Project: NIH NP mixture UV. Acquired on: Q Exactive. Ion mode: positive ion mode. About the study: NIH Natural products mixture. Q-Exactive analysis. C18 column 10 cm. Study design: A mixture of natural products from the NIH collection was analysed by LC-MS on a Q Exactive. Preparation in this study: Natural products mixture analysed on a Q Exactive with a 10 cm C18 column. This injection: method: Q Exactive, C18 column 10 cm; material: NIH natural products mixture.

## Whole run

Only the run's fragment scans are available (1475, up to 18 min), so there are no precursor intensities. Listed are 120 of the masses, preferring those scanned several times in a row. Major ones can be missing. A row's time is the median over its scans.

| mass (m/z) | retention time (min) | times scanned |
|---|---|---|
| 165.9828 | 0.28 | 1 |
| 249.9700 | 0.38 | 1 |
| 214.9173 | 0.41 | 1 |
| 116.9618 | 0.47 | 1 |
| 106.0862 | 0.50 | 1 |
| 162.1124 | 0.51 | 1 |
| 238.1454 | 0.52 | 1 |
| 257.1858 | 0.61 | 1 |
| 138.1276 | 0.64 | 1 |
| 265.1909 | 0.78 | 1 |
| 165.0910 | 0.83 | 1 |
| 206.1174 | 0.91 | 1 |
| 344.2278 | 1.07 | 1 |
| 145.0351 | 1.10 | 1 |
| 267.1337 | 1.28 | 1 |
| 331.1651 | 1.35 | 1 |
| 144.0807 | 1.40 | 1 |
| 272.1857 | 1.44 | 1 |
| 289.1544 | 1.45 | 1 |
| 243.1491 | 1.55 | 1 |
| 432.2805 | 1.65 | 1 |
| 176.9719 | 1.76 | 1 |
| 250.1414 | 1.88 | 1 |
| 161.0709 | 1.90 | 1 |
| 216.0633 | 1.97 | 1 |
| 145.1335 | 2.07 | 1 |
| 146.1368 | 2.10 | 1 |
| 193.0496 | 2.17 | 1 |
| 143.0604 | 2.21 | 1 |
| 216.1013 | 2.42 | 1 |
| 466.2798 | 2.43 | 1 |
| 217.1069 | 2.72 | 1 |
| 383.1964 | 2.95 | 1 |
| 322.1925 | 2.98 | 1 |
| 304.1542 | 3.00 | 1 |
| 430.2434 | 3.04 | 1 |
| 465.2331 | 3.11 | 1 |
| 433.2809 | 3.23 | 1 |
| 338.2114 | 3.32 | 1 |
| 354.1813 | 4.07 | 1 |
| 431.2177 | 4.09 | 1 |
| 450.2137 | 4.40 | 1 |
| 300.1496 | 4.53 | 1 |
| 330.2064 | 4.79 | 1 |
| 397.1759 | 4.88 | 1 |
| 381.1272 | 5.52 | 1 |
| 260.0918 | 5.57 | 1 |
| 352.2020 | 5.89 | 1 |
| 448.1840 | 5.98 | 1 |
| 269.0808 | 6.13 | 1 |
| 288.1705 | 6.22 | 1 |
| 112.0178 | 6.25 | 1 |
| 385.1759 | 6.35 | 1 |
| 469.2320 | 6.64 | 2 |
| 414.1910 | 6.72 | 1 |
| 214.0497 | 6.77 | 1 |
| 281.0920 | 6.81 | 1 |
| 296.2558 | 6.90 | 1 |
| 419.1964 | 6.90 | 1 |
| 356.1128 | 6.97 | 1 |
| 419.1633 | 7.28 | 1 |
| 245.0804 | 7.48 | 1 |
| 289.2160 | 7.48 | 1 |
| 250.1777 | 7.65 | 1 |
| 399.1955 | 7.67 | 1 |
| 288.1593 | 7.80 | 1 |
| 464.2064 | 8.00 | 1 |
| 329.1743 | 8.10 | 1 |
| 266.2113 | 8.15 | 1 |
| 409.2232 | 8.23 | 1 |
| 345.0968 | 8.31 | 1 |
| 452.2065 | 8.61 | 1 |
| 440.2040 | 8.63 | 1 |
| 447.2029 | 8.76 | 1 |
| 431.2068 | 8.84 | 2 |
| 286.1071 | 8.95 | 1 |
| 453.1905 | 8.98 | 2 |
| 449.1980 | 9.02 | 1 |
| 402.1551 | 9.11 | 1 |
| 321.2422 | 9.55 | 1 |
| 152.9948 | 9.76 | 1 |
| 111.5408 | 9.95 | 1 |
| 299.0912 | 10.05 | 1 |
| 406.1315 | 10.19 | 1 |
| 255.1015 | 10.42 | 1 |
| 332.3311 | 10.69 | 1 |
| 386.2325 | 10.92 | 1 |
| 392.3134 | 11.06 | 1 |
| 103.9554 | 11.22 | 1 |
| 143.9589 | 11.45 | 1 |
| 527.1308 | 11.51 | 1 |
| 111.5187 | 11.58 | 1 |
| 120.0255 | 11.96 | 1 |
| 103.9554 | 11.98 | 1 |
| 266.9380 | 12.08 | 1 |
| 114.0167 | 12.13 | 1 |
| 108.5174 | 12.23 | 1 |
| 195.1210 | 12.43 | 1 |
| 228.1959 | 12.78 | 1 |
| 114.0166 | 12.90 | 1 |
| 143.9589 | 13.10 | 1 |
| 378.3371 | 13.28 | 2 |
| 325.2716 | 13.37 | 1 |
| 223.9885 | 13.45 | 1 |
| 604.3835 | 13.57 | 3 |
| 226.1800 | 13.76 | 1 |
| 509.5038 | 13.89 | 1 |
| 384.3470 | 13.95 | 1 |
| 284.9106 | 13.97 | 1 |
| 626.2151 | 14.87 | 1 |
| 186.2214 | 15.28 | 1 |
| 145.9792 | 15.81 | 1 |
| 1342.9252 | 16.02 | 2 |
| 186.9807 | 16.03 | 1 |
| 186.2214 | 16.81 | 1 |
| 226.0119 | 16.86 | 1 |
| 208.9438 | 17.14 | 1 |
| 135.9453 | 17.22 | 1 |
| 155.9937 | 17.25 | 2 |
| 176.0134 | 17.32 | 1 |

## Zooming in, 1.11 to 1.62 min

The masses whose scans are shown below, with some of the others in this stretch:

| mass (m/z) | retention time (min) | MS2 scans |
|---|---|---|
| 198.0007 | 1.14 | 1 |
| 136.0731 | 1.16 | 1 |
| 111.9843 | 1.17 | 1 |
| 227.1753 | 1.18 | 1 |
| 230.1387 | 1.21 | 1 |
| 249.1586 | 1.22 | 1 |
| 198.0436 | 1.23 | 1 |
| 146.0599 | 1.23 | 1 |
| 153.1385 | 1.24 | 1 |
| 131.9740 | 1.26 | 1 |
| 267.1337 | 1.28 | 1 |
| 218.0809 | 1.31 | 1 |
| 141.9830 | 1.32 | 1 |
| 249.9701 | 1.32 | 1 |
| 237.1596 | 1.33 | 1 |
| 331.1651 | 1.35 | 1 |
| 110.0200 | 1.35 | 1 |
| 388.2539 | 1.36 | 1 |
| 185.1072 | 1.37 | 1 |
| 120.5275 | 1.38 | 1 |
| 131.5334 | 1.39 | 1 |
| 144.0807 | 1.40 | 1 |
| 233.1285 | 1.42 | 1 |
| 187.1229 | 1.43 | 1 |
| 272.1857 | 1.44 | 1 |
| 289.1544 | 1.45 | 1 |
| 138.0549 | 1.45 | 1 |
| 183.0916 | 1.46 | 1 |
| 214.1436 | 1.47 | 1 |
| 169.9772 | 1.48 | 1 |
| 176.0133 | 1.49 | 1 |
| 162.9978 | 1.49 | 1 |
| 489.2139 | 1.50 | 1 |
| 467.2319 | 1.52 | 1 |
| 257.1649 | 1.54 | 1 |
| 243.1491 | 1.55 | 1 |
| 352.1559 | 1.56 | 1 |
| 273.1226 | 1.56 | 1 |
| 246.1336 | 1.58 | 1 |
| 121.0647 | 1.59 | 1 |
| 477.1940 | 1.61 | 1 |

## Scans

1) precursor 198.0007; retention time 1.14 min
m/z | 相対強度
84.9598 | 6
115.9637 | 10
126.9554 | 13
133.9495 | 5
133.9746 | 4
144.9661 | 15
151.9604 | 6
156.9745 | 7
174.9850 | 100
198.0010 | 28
Reads as inorganic or metal-containing ion. Estimated probability 0.80.

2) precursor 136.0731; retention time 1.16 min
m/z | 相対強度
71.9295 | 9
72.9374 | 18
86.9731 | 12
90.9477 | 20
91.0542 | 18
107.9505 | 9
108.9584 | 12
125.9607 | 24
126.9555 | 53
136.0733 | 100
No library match. No confident formula.

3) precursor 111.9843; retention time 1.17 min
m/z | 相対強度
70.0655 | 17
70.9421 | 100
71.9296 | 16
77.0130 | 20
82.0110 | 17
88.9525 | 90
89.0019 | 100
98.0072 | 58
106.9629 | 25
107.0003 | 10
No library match. No confident formula.

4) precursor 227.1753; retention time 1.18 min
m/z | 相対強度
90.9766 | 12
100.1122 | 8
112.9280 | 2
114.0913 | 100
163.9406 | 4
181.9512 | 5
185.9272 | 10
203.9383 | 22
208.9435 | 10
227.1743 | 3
Composition C12H23N2O2+; not identified further. Estimated probability 0.98.
Fragment ions: 100.1122 C6H14N+; 114.0913 C6H12NO+; 227.1743 C12H23N2O2+ precursor

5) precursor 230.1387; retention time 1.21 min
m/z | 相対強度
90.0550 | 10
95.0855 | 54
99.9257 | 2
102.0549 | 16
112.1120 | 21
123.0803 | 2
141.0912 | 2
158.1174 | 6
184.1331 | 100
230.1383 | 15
Level 3: related to the [M+H]+ ion of 1-acetamido-4-methylcyclohexane-1-carboxylic acid, CC(=O)NC1(C(=O)O)CCC(C)CC1, with +CH2O (+30.0106 Da). That gives C11H19NO4 ([M+H]+). The formula is firmer than the structure.
Fragment ions: 90.0550 C3H8NO2+; 95.0855 C7H11+; 102.0549 C4H8NO2+; 112.1120 C7H14N+; 123.0803 C8H11O+; 158.1174 C8H16NO2+ (loss of C3H4O2); 184.1331 C10H18NO2+ (loss of CH2O2); 230.1383 C11H20NO4+ precursor

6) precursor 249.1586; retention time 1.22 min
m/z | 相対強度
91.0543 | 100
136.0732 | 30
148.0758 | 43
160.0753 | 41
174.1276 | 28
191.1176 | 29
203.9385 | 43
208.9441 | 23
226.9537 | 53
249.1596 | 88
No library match. No confident formula. Losses from the precursor: C2H5NO2 to 174.1276.

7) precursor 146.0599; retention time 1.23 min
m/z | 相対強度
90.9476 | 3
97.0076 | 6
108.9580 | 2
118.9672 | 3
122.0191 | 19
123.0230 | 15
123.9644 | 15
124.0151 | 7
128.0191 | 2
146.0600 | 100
Ion formula probably C9H8NO+. This spectrum alone may not be enough to confirm it.

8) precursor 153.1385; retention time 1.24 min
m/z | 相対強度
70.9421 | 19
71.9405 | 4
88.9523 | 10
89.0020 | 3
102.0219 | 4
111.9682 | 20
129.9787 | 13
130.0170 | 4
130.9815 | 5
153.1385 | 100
Ion formula probably C9H17N2+. This spectrum alone may not be enough to confirm it.

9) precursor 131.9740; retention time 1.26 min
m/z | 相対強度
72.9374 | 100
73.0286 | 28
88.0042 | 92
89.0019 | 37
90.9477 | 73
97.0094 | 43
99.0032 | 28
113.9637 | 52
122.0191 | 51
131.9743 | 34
Reads as iron adduct ion (FeC2H6NO2+). Estimated probability 0.97.

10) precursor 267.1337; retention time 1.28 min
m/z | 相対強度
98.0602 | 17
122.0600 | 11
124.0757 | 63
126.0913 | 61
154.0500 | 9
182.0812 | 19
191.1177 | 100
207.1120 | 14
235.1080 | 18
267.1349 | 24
Ion C13H19N2O4+; neutral C13H18N2O4, RDBE 6; structure open.
Fragment ions: 98.0602 C5H8NO+; 122.0600 C7H8NO+; 124.0757 C7H10NO+; 126.0913 C7H12NO+; 154.0500 C7H8NO3+; 182.0812 C9H12NO3+ (loss of C4H7NO); 191.1177 C11H15N2O+ (loss of C2H4O3); 207.1120 C11H15N2O2+ (loss of C2H4O2); 235.1080 C12H15N2O3+ (loss of CH4O); 267.1349 C13H19N2O4+ precursor

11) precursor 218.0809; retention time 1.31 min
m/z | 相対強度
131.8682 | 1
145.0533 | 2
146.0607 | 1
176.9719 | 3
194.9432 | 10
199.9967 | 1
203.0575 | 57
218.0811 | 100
Ion C12H12NO3+, likely [M+H]+ of C12H11NO3; structure open. Estimated probability 0.72.
Fragment ions: 203.0575 C11H9NO3+•; 218.0811 C12H12NO3+ precursor

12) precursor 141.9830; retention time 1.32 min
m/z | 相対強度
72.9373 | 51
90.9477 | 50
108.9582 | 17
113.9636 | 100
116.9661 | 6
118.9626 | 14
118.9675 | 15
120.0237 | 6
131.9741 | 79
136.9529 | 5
Reads as inorganic or metal-containing ion. Estimated probability 0.80.

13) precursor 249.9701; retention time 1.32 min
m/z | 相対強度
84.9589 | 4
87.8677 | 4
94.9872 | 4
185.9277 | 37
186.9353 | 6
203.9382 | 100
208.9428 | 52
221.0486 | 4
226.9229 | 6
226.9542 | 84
Reads as inorganic or metal-containing ion. Estimated probability 0.80.

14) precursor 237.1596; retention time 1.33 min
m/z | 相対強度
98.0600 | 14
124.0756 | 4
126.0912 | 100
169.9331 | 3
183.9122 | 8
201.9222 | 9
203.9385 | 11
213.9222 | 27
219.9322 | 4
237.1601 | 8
Ion formula probably C13H21N2O2+. Estimated probability 0.84.
Fragment ions: 98.0600 C5H8NO+; 124.0756 C7H10NO+; 126.0912 C7H12NO+; 237.1601 C13H21N2O2+ precursor

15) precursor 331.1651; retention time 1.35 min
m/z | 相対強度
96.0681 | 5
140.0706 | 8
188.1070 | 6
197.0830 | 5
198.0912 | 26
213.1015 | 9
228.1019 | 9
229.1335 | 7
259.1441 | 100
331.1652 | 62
[M+H]+ of C18H22N2O4; best candidate, uncertain: Quinocarcin, COc1cccc2c1C1COC3C4CC(C(=O)O)C(C(C2)N13)N4C. Estimated probability 0.57.
Fragment ions: 140.0706 C7H10NO2+; 188.1070 C12H14NO+; 198.0912 C13H12NO+; 213.1015 C13H13N2O+; 228.1019 C14H14NO2+; 229.1335 C14H17N2O+; 259.1441 C15H19N2O2+ (loss of C3H4O2); 331.1652 C18H23N2O4+ precursor
Chance of each structure for C18H22N2O4 [M+H]+: Quinocarcin, COc1cccc2c1C1COC3C4CC(C(=O)O)C(C(C2)N13)N4C, p=57%; none of these, p=43%

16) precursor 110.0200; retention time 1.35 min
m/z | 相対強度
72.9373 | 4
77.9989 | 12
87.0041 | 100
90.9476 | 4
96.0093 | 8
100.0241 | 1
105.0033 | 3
Reads as inorganic or metal-containing ion. Estimated probability 0.92.

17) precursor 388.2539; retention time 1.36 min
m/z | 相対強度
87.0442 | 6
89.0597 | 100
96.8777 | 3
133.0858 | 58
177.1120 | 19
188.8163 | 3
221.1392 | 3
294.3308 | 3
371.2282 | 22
C16H34O9, seen as [M+NH4]+; assigned to Octaethylene glycol, OCCOCCOCCOCCOCCOCCOCCOCCO. Estimated probability 0.90. Likely class: Organooxygen compounds.
Fragment ions: 87.0442 C4H7O2+; 89.0597 C4H9O2+ (*CCOCCO); 133.0858 C6H13O3+ (*CCOCCOCCO); 177.1120 C8H17O4+ (*CCOCCOCCOCCO); 371.2282 C16H35O9+ (loss of NH3)
Chance of each structure for C16H34O9 [M+NH4]+: Octaethylene glycol, OCCOCCOCCOCCOCCOCCOCCOCCO, p=90%; none of these, p=10%

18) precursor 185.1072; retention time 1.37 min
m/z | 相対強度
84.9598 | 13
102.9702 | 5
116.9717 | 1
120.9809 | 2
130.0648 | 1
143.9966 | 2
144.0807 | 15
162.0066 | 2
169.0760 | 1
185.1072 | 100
Composition C12H13N2+; not identified further.

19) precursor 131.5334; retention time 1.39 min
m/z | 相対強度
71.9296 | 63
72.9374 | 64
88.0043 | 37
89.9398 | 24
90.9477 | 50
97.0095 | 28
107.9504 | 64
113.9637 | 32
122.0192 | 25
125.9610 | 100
Reads as inorganic or metal-containing ion. Estimated probability 0.80.

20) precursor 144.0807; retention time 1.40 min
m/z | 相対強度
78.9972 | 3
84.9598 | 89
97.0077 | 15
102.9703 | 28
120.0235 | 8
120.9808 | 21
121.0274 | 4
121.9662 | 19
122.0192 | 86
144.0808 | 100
Composition C10H10N+; not identified further. Possibly formed in the source. Some main peaks are unassigned, so the spectrum may be mixed.

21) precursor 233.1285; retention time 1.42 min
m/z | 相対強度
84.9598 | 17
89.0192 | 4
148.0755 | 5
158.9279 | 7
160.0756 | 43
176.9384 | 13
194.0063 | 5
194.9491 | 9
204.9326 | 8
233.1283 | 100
Ion formula probably C13H17N2O2+.

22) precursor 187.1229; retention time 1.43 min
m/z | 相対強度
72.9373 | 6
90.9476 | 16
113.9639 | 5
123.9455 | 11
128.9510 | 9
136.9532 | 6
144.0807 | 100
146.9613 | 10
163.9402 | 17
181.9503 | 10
[M+H]+ of C12H14N2; best candidate, uncertain: 2-Methyl-1,2,3,4-tetrahydro-beta-carboline, CN1CCc2c([nH]c3ccccc23)C1. Estimated probability 0.58.
Fragment ions: 144.0807 C10H10N+ (loss of C2H5N)
Chance of each structure for C12H14N2 [M+H]+: 2-Methyl-1,2,3,4-tetrahydro-beta-carboline, CN1CCc2c([nH]c3ccccc23)C1, p=58%; 2-Methyl-2,3,4,5-tetrahydro-1H-pyrido[4,3-b]indole, CN1CCc2[nH]c3ccccc3c2C1, p=12%; Azepindole, c1ccc2c(c1)cc1n2CCCNC1, p=5%; none of these, p=25%

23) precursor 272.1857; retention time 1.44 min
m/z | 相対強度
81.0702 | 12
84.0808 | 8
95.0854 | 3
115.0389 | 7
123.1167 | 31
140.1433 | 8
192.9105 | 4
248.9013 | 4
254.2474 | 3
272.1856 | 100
Tentatively COC(=O)CCC(=O)OC1CC(C)(C)NC(C)(C)C1 or a related isomer (C14H25NO4, [M+H]+). Estimated probability 0.50.
Fragment ions: 81.0702 C6H9+; 84.0808 C5H10N+; 95.0854 C7H11+; 115.0389 C5H7O3+; 123.1167 C9H15+; 140.1433 C9H18N+; 272.1856 C14H26NO4+ precursor
Chance of each structure for C14H25NO4 [M+H]+: COC(=O)CCC(=O)OC1CC(C)(C)NC(C)(C)C1, p=38%; CC1(C)CC(OC(=O)CCCC(=O)O)CC(C)(C)N1, p=37%; none of these, p=25%

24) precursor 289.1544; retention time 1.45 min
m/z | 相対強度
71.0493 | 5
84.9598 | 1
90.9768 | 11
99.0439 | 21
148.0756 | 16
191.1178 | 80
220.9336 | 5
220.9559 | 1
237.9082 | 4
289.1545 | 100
Ion formula probably C16H21N2O3+. This spectrum alone may not be enough to confirm it. Estimated probability 0.74.
Fragment ions: 71.0493 C4H7O+; 99.0439 C5H7O2+; 148.0756 C9H10NO+; 191.1178 C11H15N2O+ (loss of C5H6O2); 289.1545 C16H21N2O3+ precursor

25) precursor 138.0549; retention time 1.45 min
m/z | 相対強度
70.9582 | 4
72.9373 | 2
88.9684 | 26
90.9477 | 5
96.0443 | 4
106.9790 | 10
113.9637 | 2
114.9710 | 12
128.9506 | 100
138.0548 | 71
Ion formula probably C7H8NO2+. This spectrum alone may not be enough to confirm it. Some main peaks are unassigned, so the spectrum may be mixed.

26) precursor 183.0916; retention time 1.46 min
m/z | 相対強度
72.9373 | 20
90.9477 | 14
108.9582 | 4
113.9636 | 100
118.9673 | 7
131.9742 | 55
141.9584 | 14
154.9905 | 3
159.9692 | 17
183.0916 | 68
Reads as inorganic or metal-containing ion. Estimated probability 0.80.

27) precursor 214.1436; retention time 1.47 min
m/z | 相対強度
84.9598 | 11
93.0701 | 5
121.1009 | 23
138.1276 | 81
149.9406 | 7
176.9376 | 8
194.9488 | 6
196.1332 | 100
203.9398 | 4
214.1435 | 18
Ion C11H20NO3+, likely [M+H]+ of C11H19NO3; structure open. Estimated probability 0.84.
Fragment ions: 93.0701 C7H9+; 121.1009 C9H13+ (loss of C2H7NO3); 138.1276 C9H16N+ (loss of C2H4O3); 196.1332 C11H18NO2+ (loss of H2O); 214.1435 C11H20NO3+ precursor

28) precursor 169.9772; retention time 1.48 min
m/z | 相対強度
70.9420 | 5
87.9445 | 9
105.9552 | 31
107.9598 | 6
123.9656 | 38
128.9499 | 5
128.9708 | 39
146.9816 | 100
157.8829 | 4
Reads as inorganic or metal-containing ion. Estimated probability 0.80.

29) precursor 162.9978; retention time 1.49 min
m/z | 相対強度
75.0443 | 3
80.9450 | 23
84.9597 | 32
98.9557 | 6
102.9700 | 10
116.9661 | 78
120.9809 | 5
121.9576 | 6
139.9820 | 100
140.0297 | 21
Reads as inorganic or metal-containing ion. Estimated probability 0.80.

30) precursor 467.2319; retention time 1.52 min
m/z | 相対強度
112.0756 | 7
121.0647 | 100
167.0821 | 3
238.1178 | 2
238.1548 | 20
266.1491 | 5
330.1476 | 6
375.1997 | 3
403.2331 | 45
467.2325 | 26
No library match. Tentative formulas, best first: C22H35N4O5S+, score 0.17.

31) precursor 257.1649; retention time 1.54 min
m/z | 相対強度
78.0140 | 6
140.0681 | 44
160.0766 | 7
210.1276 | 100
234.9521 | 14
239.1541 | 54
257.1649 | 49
Ion C16H21N2O+, likely [M+H]+ of C16H20N2O; structure open. Estimated probability 0.78.
Fragment ions: 160.0766 C10H10NO+ (loss of C6H11N); 210.1276 C15H16N+ (loss of CH5NO); 239.1541 C16H19N2+ (loss of H2O); 257.1649 C16H21N2O+ precursor

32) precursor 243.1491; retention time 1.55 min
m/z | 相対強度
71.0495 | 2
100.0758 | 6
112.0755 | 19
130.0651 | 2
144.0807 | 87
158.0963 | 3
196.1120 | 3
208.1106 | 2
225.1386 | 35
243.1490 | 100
[M+H]+ of C15H18N2O; best candidate, uncertain: 1,2,3,4,6,7,12,12b-octahydroindolo[2,3-a]quinolizin-1-ol, OC1CCCN2CCc3c([nH]c4ccccc34)C12. Estimated probability 0.54. Likely class: Indoles and derivatives.
Fragment ions: 100.0758 C5H10NO+; 112.0755 C6H10NO+; 144.0807 C10H10N+ (loss of C5H9NO); 225.1386 C15H17N2+ (loss of H2O); 243.1490 C15H19N2O+ precursor
Chance of each structure for C15H18N2O [M+H]+: 1,2,3,4,6,7,12,12b-octahydroindolo[2,3-a]quinolizin-1-ol, OC1CCCN2CCc3c([nH]c4ccccc34)C12, p=54%; 1,2,3,4,6,7,12,12b-octahydroindolo[2,3-a]quinolizin-4-ol, OC1CCCC2c3[nH]c4ccccc4c3CCN12, p=6%; none of these, p=40%

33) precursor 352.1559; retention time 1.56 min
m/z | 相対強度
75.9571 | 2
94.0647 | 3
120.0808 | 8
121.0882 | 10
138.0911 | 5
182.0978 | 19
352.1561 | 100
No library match. No confident formula.

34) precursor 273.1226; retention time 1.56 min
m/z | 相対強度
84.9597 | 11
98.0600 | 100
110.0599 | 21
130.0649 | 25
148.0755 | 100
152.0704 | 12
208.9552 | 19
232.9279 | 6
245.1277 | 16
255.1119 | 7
Ion formula probably C15H17N2O3+. Estimated probability 0.76.
Fragment ions: 98.0600 C5H8NO+; 110.0599 C6H8NO+; 130.0649 C9H8N+; 148.0755 C9H10NO+; 152.0704 C8H10NO2+; 245.1277 C14H17N2O2+ (loss of CO); 255.1119 C15H15N2O2+ (loss of H2O)

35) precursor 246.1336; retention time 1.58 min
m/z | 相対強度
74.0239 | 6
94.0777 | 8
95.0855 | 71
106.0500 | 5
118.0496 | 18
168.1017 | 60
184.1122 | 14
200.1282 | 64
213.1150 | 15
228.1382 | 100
Ion formula probably C11H20NO5+. Estimated probability 0.66.
Fragment ions: 74.0239 C2H4NO2+; 95.0855 C7H11+; 106.0500 C3H8NO3+; 118.0496 C4H8NO3+; 168.1017 C9H14NO2+ (loss of C2H6O3); 200.1282 C10H18NO3+ (loss of CH2O2)

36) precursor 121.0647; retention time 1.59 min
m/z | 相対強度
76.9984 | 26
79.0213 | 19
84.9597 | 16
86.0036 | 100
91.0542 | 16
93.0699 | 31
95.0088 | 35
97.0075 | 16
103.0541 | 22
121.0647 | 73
Ion formula probably C8H9O+. Some main peaks are unassigned, so the spectrum may be mixed.

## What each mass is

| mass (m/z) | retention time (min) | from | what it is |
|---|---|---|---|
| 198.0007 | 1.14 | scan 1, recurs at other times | probably an inorganic or metal-containing ion (perhaps background, or a peak's tail) |
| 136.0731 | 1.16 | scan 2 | no label |
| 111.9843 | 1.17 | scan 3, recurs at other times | no label (perhaps background, or a peak's tail) |
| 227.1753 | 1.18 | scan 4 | C12H23N2O2+ |
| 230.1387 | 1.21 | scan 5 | probably C11H19NO4 [M+H]+ |
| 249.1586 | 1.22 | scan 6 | no label |
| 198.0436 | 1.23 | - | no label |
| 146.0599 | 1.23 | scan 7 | tentatively C9H8NO+ |
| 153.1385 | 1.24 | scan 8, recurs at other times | tentatively C9H17N2+ (perhaps background, or a peak's tail) |
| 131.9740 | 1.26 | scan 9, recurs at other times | probably an iron adduct ion (perhaps background, or a peak's tail) |
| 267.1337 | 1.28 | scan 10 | C13H19N2O4+ |
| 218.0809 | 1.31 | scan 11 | probably C12H11NO3 [M+H]+ |
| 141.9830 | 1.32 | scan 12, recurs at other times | probably an inorganic or metal-containing ion (perhaps background, or a peak's tail) |
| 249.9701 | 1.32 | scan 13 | probably an inorganic or metal-containing ion |
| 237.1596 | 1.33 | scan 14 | tentatively C13H21N2O2+ |
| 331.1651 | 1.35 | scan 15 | tentatively Quinocarcin, C18H22N2O4 [M+H]+ |
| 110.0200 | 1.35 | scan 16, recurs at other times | probably an inorganic or metal-containing ion (perhaps background, or a peak's tail) |
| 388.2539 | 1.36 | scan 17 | Octaethylene glycol, C16H34O9 [M+NH4]+, usually a lab contaminant |
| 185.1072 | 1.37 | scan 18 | probably C12H13N2+ |
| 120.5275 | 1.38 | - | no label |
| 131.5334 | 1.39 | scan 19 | probably an inorganic or metal-containing ion |
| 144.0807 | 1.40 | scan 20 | probably C10H10N+ (the spectrum may be mixed) |
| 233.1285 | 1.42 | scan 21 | tentatively C13H17N2O2+ |
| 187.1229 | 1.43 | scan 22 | tentatively 2-Methyl-1,2,3,4-tetrahydro-beta-carboline, C12H14N2 [M+H]+ |
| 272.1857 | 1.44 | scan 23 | tentatively COC(=O)CCC(=O)OC1CC(C)(C)NC(C)(C)C1 or an isomer, C14H25NO4 [M+H]+, usually a lab contaminant |
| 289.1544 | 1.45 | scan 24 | tentatively C16H21N2O3+ |
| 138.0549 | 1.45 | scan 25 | tentatively C7H8NO2+ (the spectrum may be mixed) |
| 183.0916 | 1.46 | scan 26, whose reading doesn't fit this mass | no label |
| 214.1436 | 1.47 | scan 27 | probably C11H19NO3 [M+H]+ |
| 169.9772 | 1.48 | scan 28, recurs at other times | probably an inorganic or metal-containing ion (perhaps background, or a peak's tail) |
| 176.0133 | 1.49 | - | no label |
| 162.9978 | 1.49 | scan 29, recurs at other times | probably an inorganic or metal-containing ion (perhaps background, or a peak's tail) |
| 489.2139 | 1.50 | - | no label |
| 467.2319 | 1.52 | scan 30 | no label |
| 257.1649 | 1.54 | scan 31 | probably C16H20N2O [M+H]+ |
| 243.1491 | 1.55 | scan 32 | tentatively 1,2,3,4,6,7,12,12b-octahydroindolo[2,3-a]quinolizin-1-ol, C15H18N2O [M+H]+ |
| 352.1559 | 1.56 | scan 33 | no label |
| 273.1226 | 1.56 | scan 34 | tentatively C15H17N2O3+ |
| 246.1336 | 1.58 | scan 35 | tentatively C11H20NO5+ |
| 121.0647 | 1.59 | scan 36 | tentatively C8H9O+ (the spectrum may be mixed) |
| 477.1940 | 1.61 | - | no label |